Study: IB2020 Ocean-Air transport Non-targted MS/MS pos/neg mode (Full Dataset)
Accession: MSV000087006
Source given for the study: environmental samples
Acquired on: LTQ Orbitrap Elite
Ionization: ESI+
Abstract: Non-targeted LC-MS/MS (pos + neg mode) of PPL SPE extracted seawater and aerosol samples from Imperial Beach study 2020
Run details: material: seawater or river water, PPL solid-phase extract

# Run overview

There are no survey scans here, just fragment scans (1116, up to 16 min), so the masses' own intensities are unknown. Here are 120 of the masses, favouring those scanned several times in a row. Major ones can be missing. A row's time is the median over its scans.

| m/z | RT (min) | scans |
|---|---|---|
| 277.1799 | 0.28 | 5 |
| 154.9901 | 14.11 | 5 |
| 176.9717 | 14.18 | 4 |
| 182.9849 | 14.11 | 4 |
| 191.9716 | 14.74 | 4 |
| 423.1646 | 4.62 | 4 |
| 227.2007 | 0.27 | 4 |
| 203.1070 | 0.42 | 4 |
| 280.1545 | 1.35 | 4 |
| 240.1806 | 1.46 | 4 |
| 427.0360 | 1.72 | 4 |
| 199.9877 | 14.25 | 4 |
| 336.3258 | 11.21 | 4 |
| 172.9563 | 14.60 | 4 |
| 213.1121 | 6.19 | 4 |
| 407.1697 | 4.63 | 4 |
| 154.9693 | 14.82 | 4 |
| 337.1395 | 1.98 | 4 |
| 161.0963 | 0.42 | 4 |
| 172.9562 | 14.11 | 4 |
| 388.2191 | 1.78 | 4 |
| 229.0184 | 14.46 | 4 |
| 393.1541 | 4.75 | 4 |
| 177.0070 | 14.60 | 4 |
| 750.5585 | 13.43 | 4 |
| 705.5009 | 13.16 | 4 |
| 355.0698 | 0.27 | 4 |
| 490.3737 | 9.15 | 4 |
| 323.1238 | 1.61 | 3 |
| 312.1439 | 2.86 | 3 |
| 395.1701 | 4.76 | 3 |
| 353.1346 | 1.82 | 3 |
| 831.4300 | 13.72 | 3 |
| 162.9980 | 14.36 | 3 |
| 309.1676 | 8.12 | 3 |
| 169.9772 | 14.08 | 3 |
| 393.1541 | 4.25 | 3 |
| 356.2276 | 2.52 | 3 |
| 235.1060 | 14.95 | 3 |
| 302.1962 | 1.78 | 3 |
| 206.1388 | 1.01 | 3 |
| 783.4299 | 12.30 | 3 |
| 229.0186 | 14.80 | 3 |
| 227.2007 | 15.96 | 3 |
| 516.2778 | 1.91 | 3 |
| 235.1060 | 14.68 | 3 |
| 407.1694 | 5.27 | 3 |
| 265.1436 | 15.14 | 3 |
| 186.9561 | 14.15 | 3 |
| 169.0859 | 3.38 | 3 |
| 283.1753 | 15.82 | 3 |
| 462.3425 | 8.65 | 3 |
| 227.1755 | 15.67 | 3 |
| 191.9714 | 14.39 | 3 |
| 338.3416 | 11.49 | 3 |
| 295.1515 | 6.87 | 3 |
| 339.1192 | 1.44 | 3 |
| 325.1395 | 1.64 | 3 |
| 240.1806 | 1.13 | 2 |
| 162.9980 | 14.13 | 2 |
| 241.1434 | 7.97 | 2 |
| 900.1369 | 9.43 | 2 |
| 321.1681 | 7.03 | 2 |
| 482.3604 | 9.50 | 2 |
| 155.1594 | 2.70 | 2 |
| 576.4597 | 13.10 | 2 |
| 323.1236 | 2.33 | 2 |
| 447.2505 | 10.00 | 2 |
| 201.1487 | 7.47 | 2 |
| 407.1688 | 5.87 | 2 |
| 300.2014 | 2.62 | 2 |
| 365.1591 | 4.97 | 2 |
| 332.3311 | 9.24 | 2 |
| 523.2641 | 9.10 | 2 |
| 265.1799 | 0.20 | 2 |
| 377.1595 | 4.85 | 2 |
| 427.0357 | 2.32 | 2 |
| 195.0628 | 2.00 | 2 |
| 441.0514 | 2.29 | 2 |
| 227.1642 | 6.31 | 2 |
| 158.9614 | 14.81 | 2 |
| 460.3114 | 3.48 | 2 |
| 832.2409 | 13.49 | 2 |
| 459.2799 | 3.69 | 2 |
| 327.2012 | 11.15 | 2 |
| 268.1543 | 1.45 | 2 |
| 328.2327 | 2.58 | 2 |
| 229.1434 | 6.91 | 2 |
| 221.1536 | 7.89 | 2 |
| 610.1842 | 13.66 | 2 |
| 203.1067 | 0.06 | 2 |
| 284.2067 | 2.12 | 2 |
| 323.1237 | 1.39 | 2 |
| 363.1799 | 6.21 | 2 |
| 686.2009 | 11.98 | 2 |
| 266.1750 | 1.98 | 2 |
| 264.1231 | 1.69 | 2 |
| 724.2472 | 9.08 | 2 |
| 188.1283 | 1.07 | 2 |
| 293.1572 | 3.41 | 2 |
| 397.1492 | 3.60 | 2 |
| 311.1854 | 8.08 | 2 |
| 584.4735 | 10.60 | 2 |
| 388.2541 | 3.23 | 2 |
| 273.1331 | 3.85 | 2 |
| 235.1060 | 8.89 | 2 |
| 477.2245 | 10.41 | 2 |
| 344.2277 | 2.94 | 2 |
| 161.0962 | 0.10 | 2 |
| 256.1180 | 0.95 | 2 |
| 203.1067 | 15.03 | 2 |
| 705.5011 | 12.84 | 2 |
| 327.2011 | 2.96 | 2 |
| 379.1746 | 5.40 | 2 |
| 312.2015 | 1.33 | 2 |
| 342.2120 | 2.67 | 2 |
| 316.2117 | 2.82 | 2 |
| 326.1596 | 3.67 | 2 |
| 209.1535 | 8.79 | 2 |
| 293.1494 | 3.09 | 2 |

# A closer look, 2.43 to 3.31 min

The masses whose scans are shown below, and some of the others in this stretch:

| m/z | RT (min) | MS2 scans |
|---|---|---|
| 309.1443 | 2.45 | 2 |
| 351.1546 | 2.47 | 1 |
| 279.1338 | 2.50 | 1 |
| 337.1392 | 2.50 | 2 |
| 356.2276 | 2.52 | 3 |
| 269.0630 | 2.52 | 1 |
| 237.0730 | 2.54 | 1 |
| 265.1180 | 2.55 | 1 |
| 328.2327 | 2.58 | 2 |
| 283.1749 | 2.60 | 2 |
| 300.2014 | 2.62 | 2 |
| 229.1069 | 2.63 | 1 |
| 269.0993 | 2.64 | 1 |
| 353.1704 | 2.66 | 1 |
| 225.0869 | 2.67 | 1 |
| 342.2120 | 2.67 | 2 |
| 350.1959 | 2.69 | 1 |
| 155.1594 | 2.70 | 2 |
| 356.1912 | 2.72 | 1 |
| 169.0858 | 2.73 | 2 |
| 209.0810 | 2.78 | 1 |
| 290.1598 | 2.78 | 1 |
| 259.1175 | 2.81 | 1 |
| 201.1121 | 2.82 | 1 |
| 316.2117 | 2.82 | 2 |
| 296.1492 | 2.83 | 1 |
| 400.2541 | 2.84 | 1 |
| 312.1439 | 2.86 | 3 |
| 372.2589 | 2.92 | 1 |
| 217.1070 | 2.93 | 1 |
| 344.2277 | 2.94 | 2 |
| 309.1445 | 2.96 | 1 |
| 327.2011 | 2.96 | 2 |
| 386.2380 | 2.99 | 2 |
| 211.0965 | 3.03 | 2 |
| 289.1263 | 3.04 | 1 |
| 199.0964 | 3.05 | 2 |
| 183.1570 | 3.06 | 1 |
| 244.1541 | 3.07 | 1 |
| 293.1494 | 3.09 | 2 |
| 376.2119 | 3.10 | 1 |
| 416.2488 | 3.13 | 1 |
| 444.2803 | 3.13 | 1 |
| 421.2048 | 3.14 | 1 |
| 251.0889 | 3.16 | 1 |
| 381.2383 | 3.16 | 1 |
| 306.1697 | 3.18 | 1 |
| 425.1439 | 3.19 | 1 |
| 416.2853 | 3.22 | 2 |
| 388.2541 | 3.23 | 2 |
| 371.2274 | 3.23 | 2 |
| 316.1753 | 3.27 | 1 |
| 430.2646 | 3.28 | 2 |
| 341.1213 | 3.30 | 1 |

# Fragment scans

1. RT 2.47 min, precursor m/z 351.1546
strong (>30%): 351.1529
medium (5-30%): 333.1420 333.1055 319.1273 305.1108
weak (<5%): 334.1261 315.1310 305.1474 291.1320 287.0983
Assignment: Tentative composition C17H23N2O6+.

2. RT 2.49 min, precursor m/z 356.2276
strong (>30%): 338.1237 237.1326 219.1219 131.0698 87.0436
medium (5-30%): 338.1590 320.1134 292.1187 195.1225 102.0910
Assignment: Ion C15H34NO8+, likely [M+NH4]+ of C15H30O8; structure open.

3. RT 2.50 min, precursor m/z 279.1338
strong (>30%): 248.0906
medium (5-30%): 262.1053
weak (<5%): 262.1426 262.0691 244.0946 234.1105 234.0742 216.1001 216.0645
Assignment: Ion C14H19N2O4+, likely [M+H]+ of C14H18N2O4; structure open. Confidence 0.76.
Assigned peaks:
  248.0906 C13H14NO4+

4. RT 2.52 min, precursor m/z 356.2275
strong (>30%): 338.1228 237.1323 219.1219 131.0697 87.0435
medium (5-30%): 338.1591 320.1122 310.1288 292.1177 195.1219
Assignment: Ion C15H34NO8+, likely [M+NH4]+ of C15H30O8; structure open.

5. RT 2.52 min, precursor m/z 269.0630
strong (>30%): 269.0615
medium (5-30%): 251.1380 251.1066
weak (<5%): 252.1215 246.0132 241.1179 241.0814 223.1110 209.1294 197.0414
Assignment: Likely calcium adduct ion: CaC10H17N2O2S+. Confidence 0.51.

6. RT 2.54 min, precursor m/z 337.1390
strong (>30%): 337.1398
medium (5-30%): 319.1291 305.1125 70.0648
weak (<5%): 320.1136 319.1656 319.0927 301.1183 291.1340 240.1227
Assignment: Ion formula C16H21N2O6+; adduct and structure open.

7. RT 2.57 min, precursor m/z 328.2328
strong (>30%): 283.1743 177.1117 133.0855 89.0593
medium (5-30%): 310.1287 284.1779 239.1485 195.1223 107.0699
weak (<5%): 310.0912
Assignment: [M+NH4]+ of C14H30O7; best candidate, uncertain: CCOCCOCCOCCOCCOCCOCCO. Confidence 0.61. Class: Organooxygen compounds.
Chance of each structure for C14H30O7 [M+NH4]+:
  0.61 CCOCCOCCOCCOCCOCCOCCO
  0.39 something else
Assigned peaks:
  89.0593 C4H9O2+
  107.0699 C4H11O3+
  133.0855 C6H13O3+
  177.1117 C8H17O4+
  195.1223 C8H19O5+
  239.1485 C10H23O6+
  283.1743 C12H27O7+

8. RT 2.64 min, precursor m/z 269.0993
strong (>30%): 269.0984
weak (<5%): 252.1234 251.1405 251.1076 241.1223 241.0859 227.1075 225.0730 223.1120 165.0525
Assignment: Ion formula C11H18NaO6+; adduct and structure open. This scan alone may not settle the call.

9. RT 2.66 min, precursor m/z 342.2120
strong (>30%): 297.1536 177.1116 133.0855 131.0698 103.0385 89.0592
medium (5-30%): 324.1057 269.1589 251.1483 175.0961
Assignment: Tentatively CCOC(=O)COCCOCCOCCOCCOCCO or a related isomer (C14H28O8, [M+NH4]+). Confidence 0.51.
Chance of each structure for C14H28O8 [M+NH4]+:
  0.42 CCOC(=O)COCCOCCOCCOCCOCCO
  0.58 something else
Assigned peaks:
  89.0592 C4H9O2+
  103.0385 C4H7O3+
  131.0698 C6H11O3+
  133.0855 C6H13O3+
  175.0961 C8H15O4+
  177.1116 C8H17O4+
  251.1483 C11H23O6+
  269.1589 C11H25O7+
  297.1536 C12H25O8+

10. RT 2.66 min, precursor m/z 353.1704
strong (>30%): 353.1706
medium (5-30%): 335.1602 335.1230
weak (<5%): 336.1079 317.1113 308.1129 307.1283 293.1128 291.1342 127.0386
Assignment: Tentative composition C17H25N2O6+. Another ion of the same compound would help confirm this.

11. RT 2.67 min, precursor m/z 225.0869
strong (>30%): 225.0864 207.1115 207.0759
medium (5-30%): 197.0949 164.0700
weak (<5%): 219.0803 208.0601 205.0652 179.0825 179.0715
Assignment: Tentative composition C10H13N2O4+. Another ion of the same compound would help confirm this. Confidence 0.85.
Assigned peaks:
  164.0700 C9H10NO2+
  207.0759 C10H11N2O3+
  208.0601 C10H10NO4+
  225.0864 precursor

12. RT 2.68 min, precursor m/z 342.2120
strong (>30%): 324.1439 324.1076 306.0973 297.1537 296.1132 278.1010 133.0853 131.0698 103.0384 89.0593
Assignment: Ion C14H32NO8+, likely [M+NH4]+ of C14H28O8; structure open.

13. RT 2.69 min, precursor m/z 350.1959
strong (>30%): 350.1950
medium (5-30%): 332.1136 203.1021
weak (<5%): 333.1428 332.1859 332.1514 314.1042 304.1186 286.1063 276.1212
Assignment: Unknown.

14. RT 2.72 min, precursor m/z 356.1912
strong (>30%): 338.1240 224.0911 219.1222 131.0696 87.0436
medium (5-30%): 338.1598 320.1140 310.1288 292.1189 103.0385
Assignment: Tentative composition C14H30NO9+. This scan alone may not settle the call. Confidence 0.79.
Assigned peaks:
  87.0436 C4H7O2+
  103.0385 C4H7O3+
  131.0696 C6H11O3+
  219.1222 C10H19O5+
  224.0911 C11H14NO4+

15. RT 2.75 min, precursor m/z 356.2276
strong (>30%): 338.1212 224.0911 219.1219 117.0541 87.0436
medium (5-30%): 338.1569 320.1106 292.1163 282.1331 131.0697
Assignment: Tentative composition C15H34NO8+. Another ion of the same compound would help confirm this.

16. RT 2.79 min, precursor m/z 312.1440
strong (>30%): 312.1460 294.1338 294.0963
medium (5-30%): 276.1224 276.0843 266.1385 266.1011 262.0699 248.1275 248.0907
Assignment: Precursor loses 2 H2O to 276.1224, CH2O2 to 266.1385, C2H6O to 266.1011, CH2O2 + H2O to 248.1275.

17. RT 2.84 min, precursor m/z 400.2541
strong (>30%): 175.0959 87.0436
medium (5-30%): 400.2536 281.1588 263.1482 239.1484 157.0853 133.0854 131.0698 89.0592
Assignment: Ion C17H38NO9+, likely [M+NH4]+ of C17H34O9; structure open. Confidence 0.81.
Assigned peaks:
  87.0436 C4H7O2+
  89.0592 C4H9O2+
  131.0698 C6H11O3+
  133.0854 C6H13O3+
  157.0853 C8H13O3+
  175.0959 C8H15O4+
  239.1484 C10H23O6+
  281.1588 C12H25O7+
  400.2536 precursor

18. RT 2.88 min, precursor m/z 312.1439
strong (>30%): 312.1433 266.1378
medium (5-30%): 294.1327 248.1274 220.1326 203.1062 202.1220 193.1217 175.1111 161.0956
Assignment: C15H21NO6, seen as [M+H]+. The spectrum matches 3-Pyrrolidineacetic acid, 2-carboxy-4-[(1Z,3E,5R)-5-carboxy-1-methyl-1,3-hexadien-1-yl]-, (2S,3S,4S)-, CC(=CC=CC(C)C(=O)O)C1CNC(C(=O)O)C1CC(=O)O (MSI level 2). Belongs to Organic acids and derivatives / Carboxylic acids and derivatives.
Assigned peaks:
  161.0956 C11H13O+
  175.1111 C12H15O+
  193.1217 C12H17O2+
  202.1220 C13H16NO+
  203.1062 C13H15O2+
  220.1326 C13H18NO2+
  248.1274 C14H18NO3+
  266.1378 C14H20NO4+
  294.1327 C15H20NO5+
  312.1433 precursor

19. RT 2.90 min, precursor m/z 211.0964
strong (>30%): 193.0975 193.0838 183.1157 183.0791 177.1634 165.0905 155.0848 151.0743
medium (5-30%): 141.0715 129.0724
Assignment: Precursor loses CH2O2 to 165.0905, C2H4O2 to 151.0743. Low-mass fragments fit 165.0905 C10H13O2+.

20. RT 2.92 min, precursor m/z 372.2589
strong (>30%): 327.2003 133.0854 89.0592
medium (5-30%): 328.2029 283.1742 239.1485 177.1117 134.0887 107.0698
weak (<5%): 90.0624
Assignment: Ion C16H38NO8+, likely [M+NH4]+ of C16H34O8; structure open. Confidence 0.98. Class: Organooxygen compounds.
Assigned peaks:
  89.0592 C4H9O2+
  107.0698 C4H11O3+
  133.0854 C6H13O3+
  177.1117 C8H17O4+
  239.1485 C10H23O6+
  283.1742 C12H27O7+
  327.2003 C14H31O8+

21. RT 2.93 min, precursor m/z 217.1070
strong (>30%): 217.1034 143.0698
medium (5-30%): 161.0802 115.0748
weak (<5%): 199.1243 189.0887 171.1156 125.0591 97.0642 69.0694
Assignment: Candidate ion formulas, none certain: C10H17O5+, score 0.77. The first would be C10H16O5 as [M+H]+. Assuming C10H17O5+: assigned ions: 161.0802 C7H13O4+, 143.0698 C7H11O3+, 125.0591 C7H9O2+, 115.0748 C6H11O2+, 97.0642 C6H9O+, 69.0694 C5H9+.

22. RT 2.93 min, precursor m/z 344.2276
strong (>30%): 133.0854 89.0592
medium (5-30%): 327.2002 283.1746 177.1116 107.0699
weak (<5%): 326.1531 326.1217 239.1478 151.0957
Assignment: heptaethylene glycol, OCCOCCOCCOCCOCCOCCOCCO; C14H30O8, [M+NH4]+. No standard was run. Confidence 0.93. Class: Organooxygen compounds.
Chance of each structure for C14H30O8 [M+NH4]+:
  0.93 heptaethylene glycol, OCCOCCOCCOCCOCCOCCOCCO
  0.07 something else
Assigned peaks:
  89.0592 C4H9O2+ (*CCOCCO)
  107.0699 C4H11O3+ (*OCCOCCO)
  133.0854 C6H13O3+ (*CCOCCOCCO)
  177.1116 C8H17O4+ (*CCOCCOCCOCCO)
  283.1746 C12H27O7+ (*OCCOCCOCCOCCOCCOCCO)
  327.2002 C14H31O8+

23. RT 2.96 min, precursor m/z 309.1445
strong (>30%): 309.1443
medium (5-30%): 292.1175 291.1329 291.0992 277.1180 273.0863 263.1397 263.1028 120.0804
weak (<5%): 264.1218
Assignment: Ion formula C15H21N2O5+; adduct and structure open. Confidence 1.00.
Assigned peaks:
  120.0804 C8H10N+
  264.1218 C14H18NO4+
  277.1180 C14H17N2O4+
  291.1329 C15H19N2O4+
  292.1175 C15H18NO5+
  309.1443 precursor

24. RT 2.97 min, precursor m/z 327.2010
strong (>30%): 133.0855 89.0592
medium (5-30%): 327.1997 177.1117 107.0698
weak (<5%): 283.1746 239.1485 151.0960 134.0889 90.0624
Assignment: Comes out with scan 22, and together they fit one molecule, C14H30O8, as [M+NH4]+ there and [M+H]+ here. The ion is then C14H31O8+.
Assigned peaks:
  89.0592 C4H9O2+
  107.0698 C4H11O3+
  133.0855 C6H13O3+
  177.1117 C8H17O4+
  327.1997 precursor

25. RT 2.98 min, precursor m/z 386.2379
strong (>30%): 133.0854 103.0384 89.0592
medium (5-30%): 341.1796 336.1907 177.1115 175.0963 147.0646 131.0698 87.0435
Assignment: Tentatively CCOC(=O)COCCOCCOCCOCCOCCOCCO or a related isomer (C16H32O9, [M+NH4]+). Confidence 0.50.
Chance of each structure for C16H32O9 [M+NH4]+:
  0.14 CCOC(=O)COCCOCCOCCOCCOCCOCCO
  0.86 something else
Assigned peaks:
  87.0435 C4H7O2+
  89.0592 C4H9O2+
  103.0384 C4H7O3+
  131.0698 C6H11O3+
  133.0854 C6H13O3+
  147.0646 C6H11O4+
  175.0963 C8H15O4+
  177.1115 C8H17O4+
  341.1796 C14H29O9+

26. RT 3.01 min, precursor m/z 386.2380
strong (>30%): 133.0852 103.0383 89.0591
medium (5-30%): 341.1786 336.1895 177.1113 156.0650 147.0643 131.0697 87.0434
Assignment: Tentatively CCOC(=O)COCCOCCOCCOCCOCCOCCO or a related isomer (C16H32O9, [M+NH4]+). Confidence 0.50.
Chance of each structure for C16H32O9 [M+NH4]+:
  0.15 CCOC(=O)COCCOCCOCCOCCOCCOCCO
  0.85 something else
Assigned peaks:
  87.0434 C4H7O2+
  89.0591 C4H9O2+
  103.0383 C4H7O3+
  131.0697 C6H11O3+
  133.0852 C6H13O3+
  147.0643 C6H11O4+
  156.0650 C7H10NO3+
  177.1113 C8H17O4+
  341.1786 C14H29O9+

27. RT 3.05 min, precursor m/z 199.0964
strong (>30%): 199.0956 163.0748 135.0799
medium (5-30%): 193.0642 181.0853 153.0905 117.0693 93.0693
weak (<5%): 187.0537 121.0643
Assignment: Ion C10H15O4+, likely [M+H]+ of C10H14O4; structure open. Confidence 0.85.
Assigned peaks:
  93.0693 C7H9+
  117.0693 C9H9+
  121.0643 C8H9O+
  135.0799 C9H11O+
  153.0905 C9H13O2+
  163.0748 C10H11O2+
  181.0853 C10H13O3+
  199.0956 precursor

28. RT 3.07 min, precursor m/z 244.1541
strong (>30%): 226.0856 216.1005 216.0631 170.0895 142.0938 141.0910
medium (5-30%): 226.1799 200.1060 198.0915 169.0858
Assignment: Ion formula C12H22NO4+; adduct and structure open. This scan alone may not settle the call.

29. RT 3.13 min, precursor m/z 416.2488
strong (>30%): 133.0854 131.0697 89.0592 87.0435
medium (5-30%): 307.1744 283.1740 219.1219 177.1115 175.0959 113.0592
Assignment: Ion C17H38NO10+, likely [M+NH4]+ of C17H34O10; structure open. Confidence 0.74.
Chance of each structure for C17H34O10 [M+NH4]+:
  0.13 O=C(O)CCOCCOCCOCCOCCOCCOCCOCCO
  0.04 COC(=O)COCCOCCOCCOCCOCCOCCOCCO
  0.83 something else
Assigned peaks:
  87.0435 C4H7O2+
  89.0592 C4H9O2+
  113.0592 C6H9O2+
  131.0697 C6H11O3+
  133.0854 C6H13O3+
  175.0959 C8H15O4+
  177.1115 C8H17O4+
  219.1219 C10H19O5+
  283.1740 C12H27O7+
  307.1744 C14H27O7+

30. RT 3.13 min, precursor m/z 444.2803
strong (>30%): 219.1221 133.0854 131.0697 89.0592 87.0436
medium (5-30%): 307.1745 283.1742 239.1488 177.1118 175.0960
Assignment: Ion C19H42NO10+, likely [M+NH4]+ of C19H38O10; structure open. Confidence 0.89.
Assigned peaks:
  87.0436 C4H7O2+
  89.0592 C4H9O2+
  131.0697 C6H11O3+
  133.0854 C6H13O3+
  175.0960 C8H15O4+
  177.1118 C8H17O4+
  219.1221 C10H19O5+
  239.1488 C10H23O6+
  283.1742 C12H27O7+

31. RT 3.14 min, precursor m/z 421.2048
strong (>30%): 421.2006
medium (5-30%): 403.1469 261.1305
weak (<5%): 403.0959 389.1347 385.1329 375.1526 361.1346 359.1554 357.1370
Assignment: Comes out with scan 29, and the two masses fit one molecule, C17H34O10, as [M+NH4]+ there and [M+Na]+ here. So this ion is probably C17H34NaO10+.

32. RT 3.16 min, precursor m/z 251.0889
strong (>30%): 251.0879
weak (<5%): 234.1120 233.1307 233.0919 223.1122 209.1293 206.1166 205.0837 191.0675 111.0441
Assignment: Tentative composition C11H16NaO5+. Another ion of the same compound would help confirm this.

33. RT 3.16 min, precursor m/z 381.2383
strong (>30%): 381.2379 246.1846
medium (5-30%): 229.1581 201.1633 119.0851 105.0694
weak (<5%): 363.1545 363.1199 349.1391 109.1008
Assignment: Tentative composition C20H33N2O5+. Another ion of the same compound would help confirm this. Confidence 0.64.
Assigned peaks:
  105.0694 C8H9+
  109.1008 C8H13+
  119.0851 C9H11+
  201.1633 C15H21+
  229.1581 C16H21O+
  246.1846 C16H24NO+
  381.2379 precursor

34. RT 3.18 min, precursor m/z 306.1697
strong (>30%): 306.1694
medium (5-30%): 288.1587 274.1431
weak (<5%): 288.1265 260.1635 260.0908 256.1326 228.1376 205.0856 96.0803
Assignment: Ion C17H24NO4+, likely [M+H]+ of C17H23NO4; structure open. Confidence 0.92.
Chance of each structure for C17H23NO4 [M+H]+:
  0.21 COC1CC=C2CCN3CCCC4(O)COC(=O)C=C4C23C1
  0.06 COC1CC=C2CCN3CCCC4(CO)OC(=O)C=C4C23C1
  0.04 CCC1=CC2CC3(OC(=O)C=C13)C1CCC(C(OC)OC)N21
  0.03 COC(=O)CCC1CC2=CC(=O)OC23CC1N1CCCCC13 (in silico)
  0.66 something else
Assigned peaks:
  96.0803 C6H10N+
  205.0856 C12H13O3+
  228.1376 C15H18NO+
  256.1326 C16H18NO2+
  260.1635 C16H22NO2+
  274.1431 C16H20NO3+
  288.1587 C17H22NO3+
  306.1694 precursor

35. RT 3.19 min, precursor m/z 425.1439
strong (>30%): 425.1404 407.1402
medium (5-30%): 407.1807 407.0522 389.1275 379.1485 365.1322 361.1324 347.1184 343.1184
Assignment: Unassigned.

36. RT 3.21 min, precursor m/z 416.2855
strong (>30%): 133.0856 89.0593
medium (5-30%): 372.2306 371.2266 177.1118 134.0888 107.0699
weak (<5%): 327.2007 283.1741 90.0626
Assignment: Ion C18H42NO9+, likely [M+NH4]+ of C18H38O9; structure open. Confidence 0.84. Class: Organooxygen compounds.
Chance of each structure for C18H38O9 [M+NH4]+:
  0.41 3,6,9,12,15,18,21,24-octaoxahexacosan-1-ol, CCOCCOCCOCCOCCOCCOCCOCCOCCO
  0.59 something else
Assigned peaks:
  89.0593 C4H9O2+
  107.0699 C4H11O3+
  133.0856 C6H13O3+
  177.1118 C8H17O4+
  283.1741 C12H27O7+
  327.2007 C14H31O8+
  371.2266 C16H35O9+

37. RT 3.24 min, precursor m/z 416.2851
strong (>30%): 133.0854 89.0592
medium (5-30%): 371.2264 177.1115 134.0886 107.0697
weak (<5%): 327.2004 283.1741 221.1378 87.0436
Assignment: Ion C18H42NO9+, likely [M+NH4]+ of C18H38O9; structure open. Confidence 0.84. Class: Organooxygen compounds.
Chance of each structure for C18H38O9 [M+NH4]+:
  0.41 3,6,9,12,15,18,21,24-octaoxahexacosan-1-ol, CCOCCOCCOCCOCCOCCOCCOCCOCCO
  0.59 something else
Assigned peaks:
  89.0592 C4H9O2+
  107.0697 C4H11O3+
  133.0854 C6H13O3+
  177.1115 C8H17O4+
  283.1741 C12H27O7+
  327.2004 C14H31O8+
  371.2264 C16H35O9+

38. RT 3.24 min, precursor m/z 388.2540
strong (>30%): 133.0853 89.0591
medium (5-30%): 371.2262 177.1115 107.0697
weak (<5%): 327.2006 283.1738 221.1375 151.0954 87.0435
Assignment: Octaethylene glycol, OCCOCCOCCOCCOCCOCCOCCOCCO; C16H34O9, [M+NH4]+. No standard was run. Confidence 0.90. Class: Organooxygen compounds.
Chance of each structure for C16H34O9 [M+NH4]+:
  0.90 Octaethylene glycol, OCCOCCOCCOCCOCCOCCOCCOCCO
  0.10 something else
Assigned peaks:
  89.0591 C4H9O2+ (*CCOCCO)
  107.0697 C4H11O3+ (*OCCOCCO)
  133.0853 C6H13O3+ (*CCOCCOCCO)
  177.1115 C8H17O4+ (*CCOCCOCCOCCO)
  371.2262 C16H35O9+

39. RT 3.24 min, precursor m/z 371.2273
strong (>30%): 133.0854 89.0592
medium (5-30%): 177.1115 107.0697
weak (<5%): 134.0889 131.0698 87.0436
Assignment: Elutes with scan 38, and the two masses fit one molecule, C16H34O9, as [M+NH4]+ there and [M+H]+ here. The ion is then C16H35O9+.
Assigned peaks:
  87.0436 C4H7O2+
  89.0592 C4H9O2+
  107.0697 C4H11O3+
  133.0854 C6H13O3+
  177.1115 C8H17O4+

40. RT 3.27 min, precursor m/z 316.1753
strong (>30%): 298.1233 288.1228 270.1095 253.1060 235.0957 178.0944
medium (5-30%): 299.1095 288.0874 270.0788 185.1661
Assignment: Tentative composition C15H26NO6+.

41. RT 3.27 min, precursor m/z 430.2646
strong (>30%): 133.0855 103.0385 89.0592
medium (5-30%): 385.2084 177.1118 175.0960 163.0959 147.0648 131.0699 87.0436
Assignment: Ion C18H40NO10+, likely [M+NH4]+ of C18H36O10; structure open. Confidence 0.93.
Chance of each structure for C18H36O10 [M+NH4]+:
  0.35 CCOC(=O)COCCOCCOCCOCCOCCOCCOCCO
  0.13 COC(=O)CCOCCOCCOCCOCCOCCOCCOCCO
  0.52 something else
Assigned peaks:
  87.0436 C4H7O2+
  89.0592 C4H9O2+
  103.0385 C4H7O3+
  131.0699 C6H11O3+
  133.0855 C6H13O3+
  147.0648 C6H11O4+
  163.0959 C7H15O4+
  175.0960 C8H15O4+
  177.1118 C8H17O4+

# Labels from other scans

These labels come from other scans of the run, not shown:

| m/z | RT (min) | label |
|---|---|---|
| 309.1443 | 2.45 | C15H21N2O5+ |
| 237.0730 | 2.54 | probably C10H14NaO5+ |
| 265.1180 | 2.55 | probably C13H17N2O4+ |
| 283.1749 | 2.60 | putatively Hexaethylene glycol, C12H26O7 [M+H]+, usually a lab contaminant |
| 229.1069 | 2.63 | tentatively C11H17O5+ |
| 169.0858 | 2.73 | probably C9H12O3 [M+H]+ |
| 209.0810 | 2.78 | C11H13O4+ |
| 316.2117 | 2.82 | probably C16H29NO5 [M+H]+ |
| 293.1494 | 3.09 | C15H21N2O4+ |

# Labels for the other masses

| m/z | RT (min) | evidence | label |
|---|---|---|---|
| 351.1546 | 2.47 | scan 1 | tentatively C17H23N2O6+ |
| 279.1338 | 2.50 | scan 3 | probably C14H18N2O4 [M+H]+ |
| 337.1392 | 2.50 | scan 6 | probably C16H21N2O6+ |
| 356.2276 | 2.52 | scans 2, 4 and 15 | probably C15H30O8 [M+NH4]+ |
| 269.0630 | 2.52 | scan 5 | probably a calcium adduct ion |
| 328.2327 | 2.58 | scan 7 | tentatively CCOCCOCCOCCOCCOCCOCCO, C14H30O7 [M+NH4]+, usually a lab contaminant |
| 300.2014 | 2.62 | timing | probably [M+NH4]+ of the molecule that gives 283.1749 (putatively Hexaethylene glycol), usually a lab contaminant |
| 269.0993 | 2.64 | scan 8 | probably C11H18NaO6+ |
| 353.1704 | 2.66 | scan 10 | tentatively C17H25N2O6+ |
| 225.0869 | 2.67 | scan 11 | tentatively C10H13N2O4+ |
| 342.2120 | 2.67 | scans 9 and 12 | tentatively CCOC(=O)COCCOCCOCCOCCOCCO or an isomer, C14H28O8 [M+NH4]+, usually a lab contaminant |
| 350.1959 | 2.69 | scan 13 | unknown |
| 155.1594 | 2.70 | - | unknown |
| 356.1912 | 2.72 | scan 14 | tentatively C14H30NO9+ |
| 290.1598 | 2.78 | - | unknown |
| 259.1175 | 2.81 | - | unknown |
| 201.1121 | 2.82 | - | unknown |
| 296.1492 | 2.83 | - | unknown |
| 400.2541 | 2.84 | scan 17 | probably C17H34O9 [M+NH4]+ |
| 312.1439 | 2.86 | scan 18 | putatively 3-Pyrrolidineacetic acid, 2-carboxy-4-[(1Z,3E,5R)-5-carboxy-1-methyl-1,3-hexadien-1-yl]-, (2S,3S,4S)-, C15H21NO6 [M+H]+ |
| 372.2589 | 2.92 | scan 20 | probably C16H34O8 [M+NH4]+, in a PEG-type series, so probably a contaminant |
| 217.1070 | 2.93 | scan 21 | unknown |
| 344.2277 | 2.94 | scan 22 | heptaethylene glycol, C14H30O8 [M+NH4]+, usually a lab contaminant |
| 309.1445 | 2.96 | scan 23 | C15H21N2O5+ |
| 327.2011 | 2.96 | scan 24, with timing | probably [M+H]+ of the molecule that gives 344.2277 (heptaethylene glycol), usually a lab contaminant |
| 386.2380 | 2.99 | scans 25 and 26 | tentatively CCOC(=O)COCCOCCOCCOCCOCCOCCO or an isomer, C16H32O9 [M+NH4]+, usually a lab contaminant |
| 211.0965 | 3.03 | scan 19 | unknown |
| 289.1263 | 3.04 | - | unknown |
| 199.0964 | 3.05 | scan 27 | probably C10H14O4 [M+H]+ |
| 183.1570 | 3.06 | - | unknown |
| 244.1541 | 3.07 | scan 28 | probably C12H22NO4+ |
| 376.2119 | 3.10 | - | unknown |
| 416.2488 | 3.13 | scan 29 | probably C17H34O10 [M+NH4]+ |
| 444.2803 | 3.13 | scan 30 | probably C19H38O10 [M+NH4]+ |
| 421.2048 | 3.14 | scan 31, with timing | probably [M+Na]+ of the molecule that gives 416.2488 (C17H34O10) |
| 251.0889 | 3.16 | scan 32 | tentatively C11H16NaO5+ |
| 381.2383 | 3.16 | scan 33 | tentatively C20H33N2O5+ |
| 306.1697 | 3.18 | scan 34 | probably C17H23NO4 [M+H]+ |
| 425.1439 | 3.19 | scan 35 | unknown |
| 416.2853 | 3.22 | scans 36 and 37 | probably C18H38O9 [M+NH4]+, in a PEG-type series, so probably a contaminant |
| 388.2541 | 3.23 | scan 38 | Octaethylene glycol, C16H34O9 [M+NH4]+, usually a lab contaminant |
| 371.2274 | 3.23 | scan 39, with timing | probably [M+H]+ of the molecule that gives 388.2541 (Octaethylene glycol), usually a lab contaminant |
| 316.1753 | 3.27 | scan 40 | tentatively C15H26NO6+ |
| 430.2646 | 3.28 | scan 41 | probably C18H36O10 [M+NH4]+ |
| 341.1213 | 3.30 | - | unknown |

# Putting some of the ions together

- At 2.60 min, 2 masses probably come from one molecule, putatively Hexaethylene glycol (C12H26O7), usually a lab contaminant: 283.1749 [M+H]+ and 300.2014 [M+NH4]+.
- At 2.94 min, 2 masses probably come from one molecule, heptaethylene glycol (C14H30O8), usually a lab contaminant: 344.2277 [M+NH4]+ and 327.2011 [M+H]+.
- At 3.13 min, 2 masses probably come from one molecule, C17H34O10: 416.2488 [M+NH4]+ and 421.2048 [M+Na]+.
- At 3.23 min, 2 masses probably come from one molecule, Octaethylene glycol (C16H34O9), usually a lab contaminant: 388.2541 [M+NH4]+ and 371.2274 [M+H]+.